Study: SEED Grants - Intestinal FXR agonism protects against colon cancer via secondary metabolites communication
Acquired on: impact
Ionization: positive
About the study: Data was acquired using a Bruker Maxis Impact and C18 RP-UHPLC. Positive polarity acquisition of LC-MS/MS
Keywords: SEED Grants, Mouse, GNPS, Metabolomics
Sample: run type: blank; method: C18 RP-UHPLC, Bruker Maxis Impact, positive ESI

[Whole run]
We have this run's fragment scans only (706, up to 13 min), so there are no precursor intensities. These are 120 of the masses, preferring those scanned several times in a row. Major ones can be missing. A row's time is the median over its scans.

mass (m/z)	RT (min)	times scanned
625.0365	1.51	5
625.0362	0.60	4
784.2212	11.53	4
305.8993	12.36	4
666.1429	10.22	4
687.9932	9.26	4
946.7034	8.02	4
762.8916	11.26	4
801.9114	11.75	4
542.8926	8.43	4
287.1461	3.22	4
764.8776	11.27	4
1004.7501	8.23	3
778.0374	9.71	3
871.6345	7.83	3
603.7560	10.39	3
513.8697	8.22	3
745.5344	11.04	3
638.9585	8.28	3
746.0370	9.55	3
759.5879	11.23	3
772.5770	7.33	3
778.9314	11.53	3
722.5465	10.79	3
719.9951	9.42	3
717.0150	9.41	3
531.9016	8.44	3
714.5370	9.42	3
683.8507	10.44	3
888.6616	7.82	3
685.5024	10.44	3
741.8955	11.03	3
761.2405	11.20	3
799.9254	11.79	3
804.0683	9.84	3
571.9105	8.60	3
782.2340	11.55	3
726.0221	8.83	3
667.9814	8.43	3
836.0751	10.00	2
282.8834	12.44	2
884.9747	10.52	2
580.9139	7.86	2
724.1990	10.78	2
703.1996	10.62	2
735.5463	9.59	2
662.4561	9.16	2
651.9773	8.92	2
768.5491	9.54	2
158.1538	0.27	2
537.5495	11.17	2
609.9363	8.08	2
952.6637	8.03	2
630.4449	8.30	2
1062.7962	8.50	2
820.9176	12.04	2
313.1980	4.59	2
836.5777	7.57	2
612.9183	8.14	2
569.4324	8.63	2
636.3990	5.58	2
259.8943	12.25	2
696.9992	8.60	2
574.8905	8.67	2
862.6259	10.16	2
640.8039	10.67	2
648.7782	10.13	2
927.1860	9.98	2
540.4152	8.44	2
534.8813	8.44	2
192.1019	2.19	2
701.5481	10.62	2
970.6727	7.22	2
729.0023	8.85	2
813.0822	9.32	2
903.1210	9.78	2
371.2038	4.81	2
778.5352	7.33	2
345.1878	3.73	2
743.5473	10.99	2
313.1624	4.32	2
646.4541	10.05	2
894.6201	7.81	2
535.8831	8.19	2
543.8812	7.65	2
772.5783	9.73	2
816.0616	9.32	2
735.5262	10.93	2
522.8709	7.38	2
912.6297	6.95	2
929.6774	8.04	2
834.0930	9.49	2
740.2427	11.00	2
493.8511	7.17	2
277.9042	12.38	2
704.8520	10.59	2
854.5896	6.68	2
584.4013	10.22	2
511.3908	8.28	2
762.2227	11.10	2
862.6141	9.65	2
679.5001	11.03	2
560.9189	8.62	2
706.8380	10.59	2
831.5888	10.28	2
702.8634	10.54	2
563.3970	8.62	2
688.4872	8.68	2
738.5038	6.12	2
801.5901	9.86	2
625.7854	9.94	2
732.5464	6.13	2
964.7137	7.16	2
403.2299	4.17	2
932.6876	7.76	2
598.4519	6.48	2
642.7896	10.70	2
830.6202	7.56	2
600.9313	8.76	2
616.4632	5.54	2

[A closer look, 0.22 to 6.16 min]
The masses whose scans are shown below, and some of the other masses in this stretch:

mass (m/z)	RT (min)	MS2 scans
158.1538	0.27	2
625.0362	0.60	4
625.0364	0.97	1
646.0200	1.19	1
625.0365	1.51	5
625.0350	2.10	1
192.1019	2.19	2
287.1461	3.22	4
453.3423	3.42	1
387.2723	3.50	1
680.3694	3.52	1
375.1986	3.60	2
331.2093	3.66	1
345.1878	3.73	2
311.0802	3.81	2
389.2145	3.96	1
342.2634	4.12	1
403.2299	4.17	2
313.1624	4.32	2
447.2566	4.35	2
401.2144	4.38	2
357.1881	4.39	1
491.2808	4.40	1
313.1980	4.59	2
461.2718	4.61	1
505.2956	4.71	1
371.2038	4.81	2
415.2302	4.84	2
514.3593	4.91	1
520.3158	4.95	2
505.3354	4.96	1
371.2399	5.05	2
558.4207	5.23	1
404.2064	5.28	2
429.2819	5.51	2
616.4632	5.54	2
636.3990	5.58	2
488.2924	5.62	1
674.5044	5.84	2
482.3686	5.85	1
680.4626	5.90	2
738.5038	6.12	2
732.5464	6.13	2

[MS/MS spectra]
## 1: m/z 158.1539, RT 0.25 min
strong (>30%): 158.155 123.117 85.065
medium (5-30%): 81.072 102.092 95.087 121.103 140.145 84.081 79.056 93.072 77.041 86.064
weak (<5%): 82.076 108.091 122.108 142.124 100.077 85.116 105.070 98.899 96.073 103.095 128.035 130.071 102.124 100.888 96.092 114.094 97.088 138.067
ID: Tentative composition C9H20NO+. This spectrum alone may not be enough to confirm it. Estimated probability 0.76.
Fragment ions:
- m/z 158.155 C9H20NO+ precursor
- m/z 123.117 C9H15+ (H2O + NH3 lost)
- m/z 102.092 C5H12NO+ (C4H8 lost)
- m/z 85.065 C5H9O+ (C4H11N lost)
- m/z 84.081 C5H10N+ (C4H10O lost)
Ranked candidates for C9H19NO [M+H]+:
- 2,2,6,6-Tetramethyl-4-piperidinol, CC1(C)CC(O)CC(C)(C)N1 (0.38)
- 6-ethyl-2,2-dimethylpiperidin-4-ol, CCC1CC(O)CC(C)(C)N1 (0.04)
- none of these (0.58)

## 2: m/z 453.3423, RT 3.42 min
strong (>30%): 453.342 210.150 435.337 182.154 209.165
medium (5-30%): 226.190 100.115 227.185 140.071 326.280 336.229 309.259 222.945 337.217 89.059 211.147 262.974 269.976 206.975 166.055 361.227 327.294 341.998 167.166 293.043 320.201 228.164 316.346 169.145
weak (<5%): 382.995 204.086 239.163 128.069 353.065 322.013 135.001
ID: Tentative composition C24H45N4O4+.

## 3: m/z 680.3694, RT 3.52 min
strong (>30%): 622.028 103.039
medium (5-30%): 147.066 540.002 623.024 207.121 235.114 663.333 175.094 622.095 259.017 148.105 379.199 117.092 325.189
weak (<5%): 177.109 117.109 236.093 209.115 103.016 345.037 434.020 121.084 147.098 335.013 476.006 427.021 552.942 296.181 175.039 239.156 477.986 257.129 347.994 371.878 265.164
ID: Fragments with one fitting formula: 117.092 C6H13O2+, 103.039 C4H7O3+.

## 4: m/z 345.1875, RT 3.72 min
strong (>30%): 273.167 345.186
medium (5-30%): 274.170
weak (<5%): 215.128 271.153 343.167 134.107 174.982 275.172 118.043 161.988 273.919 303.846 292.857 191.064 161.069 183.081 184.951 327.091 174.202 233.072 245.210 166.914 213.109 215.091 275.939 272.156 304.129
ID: Tentatively CCCCOCCOCCOCCOCCOCCC(=O)O or a related isomer (C15H30O7, [M+Na]+). A better scan would help confirm this. Estimated probability 0.50.
Fragment ions:
- m/z 345.186 C15H30NaO7+ precursor
- m/z 273.167 C12H26NaO5+ (C3H4O2 lost)
- m/z 215.128 C11H19O4+
Ranked candidates for C15H30O7 [M+Na]+:
- CCCCOCCOCCOCCOCCOCCC(=O)O (0.33)
- none of these (0.67)

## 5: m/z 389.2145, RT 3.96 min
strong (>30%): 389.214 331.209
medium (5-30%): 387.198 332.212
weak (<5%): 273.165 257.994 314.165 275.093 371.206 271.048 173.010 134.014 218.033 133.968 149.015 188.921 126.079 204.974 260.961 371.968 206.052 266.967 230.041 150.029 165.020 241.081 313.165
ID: Tentative formulas, best first: C21H27F2N4O+ 0.78. Top candidate: [M+H]+ of C21H26F2N4O. Under C21H27F2N4O+: peaks explained: 314.165 C18H21FN3O+, 273.165 C18H22FO+.

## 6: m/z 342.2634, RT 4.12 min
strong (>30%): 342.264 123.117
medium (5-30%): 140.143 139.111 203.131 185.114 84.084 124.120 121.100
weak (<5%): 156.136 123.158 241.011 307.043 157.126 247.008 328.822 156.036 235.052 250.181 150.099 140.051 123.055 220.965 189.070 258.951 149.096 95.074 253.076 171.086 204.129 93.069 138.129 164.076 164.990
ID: Tentative composition C19H36NO4+. Estimated probability 0.84.
Fragment ions:
- m/z 342.264 C19H36NO4+ precursor
- m/z 149.096 C10H13O+
- m/z 140.143 C9H18N+
- m/z 139.111 C9H15O+
- m/z 123.117 C9H15+
- m/z 93.069 C7H9+

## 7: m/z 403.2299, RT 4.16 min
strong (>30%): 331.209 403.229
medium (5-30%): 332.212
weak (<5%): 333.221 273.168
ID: Ion C18H36NaO8+, likely [M+Na]+ of C18H36O8; structure open. Estimated probability 0.85.
Fragment ions:
- m/z 403.229 C18H36NaO8+ precursor
- m/z 331.209 C15H32NaO6+ (C3H4O2 lost)

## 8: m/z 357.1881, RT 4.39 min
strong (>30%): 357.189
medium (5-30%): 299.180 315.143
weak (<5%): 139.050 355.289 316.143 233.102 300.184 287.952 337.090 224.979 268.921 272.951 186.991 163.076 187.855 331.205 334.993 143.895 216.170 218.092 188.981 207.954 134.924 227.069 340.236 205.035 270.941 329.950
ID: Neutral losses: C2H8NO4P to 216.170. Fragments with one fitting formula: 139.050 C6H7N2O2+.

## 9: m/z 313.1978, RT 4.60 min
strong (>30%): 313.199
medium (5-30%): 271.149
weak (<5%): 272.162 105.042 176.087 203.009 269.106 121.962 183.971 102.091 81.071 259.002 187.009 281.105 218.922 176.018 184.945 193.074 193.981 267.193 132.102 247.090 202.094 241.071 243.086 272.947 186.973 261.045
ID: Tentative composition C15H30NaO5+. A better scan would help confirm this.

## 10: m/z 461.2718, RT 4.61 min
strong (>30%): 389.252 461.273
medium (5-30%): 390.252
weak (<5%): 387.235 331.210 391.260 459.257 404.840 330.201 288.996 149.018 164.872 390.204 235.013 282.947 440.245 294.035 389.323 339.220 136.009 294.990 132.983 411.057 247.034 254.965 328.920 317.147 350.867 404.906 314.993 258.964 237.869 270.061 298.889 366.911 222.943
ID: Ion C21H42NaO9+, likely [M+Na]+ of C21H42O9; structure open. Estimated probability 0.75.
Ranked candidates for C21H42O9 [M+Na]+:
- CC(O)COC(C)COC(C)COC(C)COC(C)COC(C)COCCC(=O)O (0.24)
- CC(O)COC(C)COC(C)COC(C)COC(C)COC(C)COC(C)C(=O)O (in silico) (0.11)
- none of these (0.65)

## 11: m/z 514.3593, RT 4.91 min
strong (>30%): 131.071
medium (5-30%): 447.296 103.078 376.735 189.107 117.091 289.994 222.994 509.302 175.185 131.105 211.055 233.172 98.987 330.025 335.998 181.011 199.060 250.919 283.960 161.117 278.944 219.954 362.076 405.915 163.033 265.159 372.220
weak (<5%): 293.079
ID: Fragments with one fitting formula: 131.071 C6H11O3+, 117.091 C6H13O2+.

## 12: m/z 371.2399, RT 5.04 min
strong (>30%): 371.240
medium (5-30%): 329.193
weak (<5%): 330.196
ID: Ion C18H36NaO6+, likely [M+Na]+ of C18H36O6; structure open. Estimated probability 0.96.
Fragment ions:
- m/z 371.240 C18H36NaO6+ precursor
- m/z 329.193 C15H30NaO6+ (C3H6 lost)

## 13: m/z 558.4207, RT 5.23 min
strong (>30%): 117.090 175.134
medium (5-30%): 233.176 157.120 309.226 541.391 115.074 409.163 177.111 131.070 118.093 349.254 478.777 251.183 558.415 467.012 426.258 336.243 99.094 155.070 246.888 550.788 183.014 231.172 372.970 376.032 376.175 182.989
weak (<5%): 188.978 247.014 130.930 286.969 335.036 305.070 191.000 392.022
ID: Tentative composition C27H60NO10+. Estimated probability 0.83. Class: Organooxygen compounds.
Fragment ions:
- m/z 558.415 C27H60NO10+ precursor
- m/z 541.391 C27H57O10+ (NH3 lost)
- m/z 309.226 C15H33O6+
- m/z 183.014 C4H7O8+
- m/z 155.070 C8H11O3+
- m/z 131.070 C6H11O3+
- m/z 117.090 C6H13O2+

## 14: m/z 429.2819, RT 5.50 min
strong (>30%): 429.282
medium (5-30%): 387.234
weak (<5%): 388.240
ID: Tentative composition C21H42NaO7+. Estimated probability 0.57.
Fragment ions:
- m/z 429.282 C21H42NaO7+ precursor
- m/z 387.234 C18H36NaO7+ (C3H6 lost)

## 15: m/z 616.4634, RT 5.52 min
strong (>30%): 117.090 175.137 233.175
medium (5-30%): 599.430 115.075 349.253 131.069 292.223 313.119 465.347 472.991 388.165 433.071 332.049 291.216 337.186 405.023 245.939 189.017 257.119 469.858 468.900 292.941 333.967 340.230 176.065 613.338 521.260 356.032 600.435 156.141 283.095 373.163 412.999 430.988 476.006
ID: Tentative composition C30H66NO11+.

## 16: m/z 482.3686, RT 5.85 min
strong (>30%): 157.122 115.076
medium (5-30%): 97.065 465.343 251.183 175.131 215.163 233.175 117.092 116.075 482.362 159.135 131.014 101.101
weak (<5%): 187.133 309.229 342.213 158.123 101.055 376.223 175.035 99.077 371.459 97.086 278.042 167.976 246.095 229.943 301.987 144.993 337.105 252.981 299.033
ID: Fragments with one fitting formula: 97.065 C6H9O+.

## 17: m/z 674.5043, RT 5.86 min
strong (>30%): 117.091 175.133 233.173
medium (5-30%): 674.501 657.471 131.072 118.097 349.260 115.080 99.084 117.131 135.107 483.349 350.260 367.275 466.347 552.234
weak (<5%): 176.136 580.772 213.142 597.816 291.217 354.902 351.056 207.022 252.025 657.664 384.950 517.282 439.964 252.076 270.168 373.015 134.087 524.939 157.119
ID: Fragments with one fitting formula: 118.097 C4H12N3O+, 117.091 C6H13O2+.

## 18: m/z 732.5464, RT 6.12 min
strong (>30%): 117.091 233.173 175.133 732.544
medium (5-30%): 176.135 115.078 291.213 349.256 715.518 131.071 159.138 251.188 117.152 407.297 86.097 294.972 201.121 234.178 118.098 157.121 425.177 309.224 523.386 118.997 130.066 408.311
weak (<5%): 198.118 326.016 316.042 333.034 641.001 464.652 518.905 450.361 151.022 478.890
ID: [M+NH4]+ of C36H74O13; best candidate, uncertain: PPG (12), CC(O)COC(C)COC(C)COC(C)COC(C)COC(C)COC(C)COC(C)COC(C)COC(C)COC(C)COC(C)CO. Estimated probability 0.52. Class: Organooxygen compounds.
Fragment ions:
- m/z 732.544 C36H78NO13+ precursor
- m/z 715.518 C36H75O13+ (NH3 lost)
- m/z 349.256 C18H37O6+
- m/z 159.138 C9H19O2+
- m/z 118.997 C3H3O5+
- m/z 117.091 C6H13O2+
Ranked candidates for C36H74O13 [M+NH4]+:
- PPG (12), CC(O)COC(C)COC(C)COC(C)COC(C)COC(C)COC(C)COC(C)COC(C)COC(C)COC(C)COC(C)CO (0.52)
- none of these (0.48)

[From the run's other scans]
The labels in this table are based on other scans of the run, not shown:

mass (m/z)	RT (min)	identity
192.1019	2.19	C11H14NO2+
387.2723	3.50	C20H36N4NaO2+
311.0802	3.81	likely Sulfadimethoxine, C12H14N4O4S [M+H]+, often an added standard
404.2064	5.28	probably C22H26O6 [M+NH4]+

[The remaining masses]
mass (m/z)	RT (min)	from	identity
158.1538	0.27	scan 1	tentatively C9H20NO+
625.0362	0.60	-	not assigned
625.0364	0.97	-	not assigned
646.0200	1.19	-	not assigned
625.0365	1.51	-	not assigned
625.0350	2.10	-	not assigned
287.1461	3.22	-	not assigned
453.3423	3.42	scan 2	tentatively C24H45N4O4+
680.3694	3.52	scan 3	not assigned
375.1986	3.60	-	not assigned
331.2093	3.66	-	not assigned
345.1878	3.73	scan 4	tentatively CCCCOCCOCCOCCOCCOCCC(=O)O or an isomer, C15H30O7 [M+Na]+, usually a lab contaminant
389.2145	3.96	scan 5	not assigned
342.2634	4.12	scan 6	tentatively C19H36NO4+
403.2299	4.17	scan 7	probably C18H36O8 [M+Na]+
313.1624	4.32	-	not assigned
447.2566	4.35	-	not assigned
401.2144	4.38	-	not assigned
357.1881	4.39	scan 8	not assigned
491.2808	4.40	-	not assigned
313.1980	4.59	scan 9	tentatively C15H30NaO5+
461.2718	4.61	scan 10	probably C21H42O9 [M+Na]+
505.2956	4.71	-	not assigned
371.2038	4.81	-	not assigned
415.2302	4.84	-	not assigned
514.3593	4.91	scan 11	not assigned
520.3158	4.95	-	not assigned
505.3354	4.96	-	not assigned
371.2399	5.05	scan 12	probably C18H36O6 [M+Na]+
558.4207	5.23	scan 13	tentatively C27H60NO10+
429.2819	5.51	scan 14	tentatively C21H42NaO7+
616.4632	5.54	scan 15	tentatively C30H66NO11+
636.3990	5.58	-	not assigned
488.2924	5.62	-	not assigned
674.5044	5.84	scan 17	not assigned
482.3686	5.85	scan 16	not assigned
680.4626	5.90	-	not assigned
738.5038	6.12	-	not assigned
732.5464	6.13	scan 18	tentatively PPG (12), C36H74O13 [M+NH4]+, usually a lab contaminant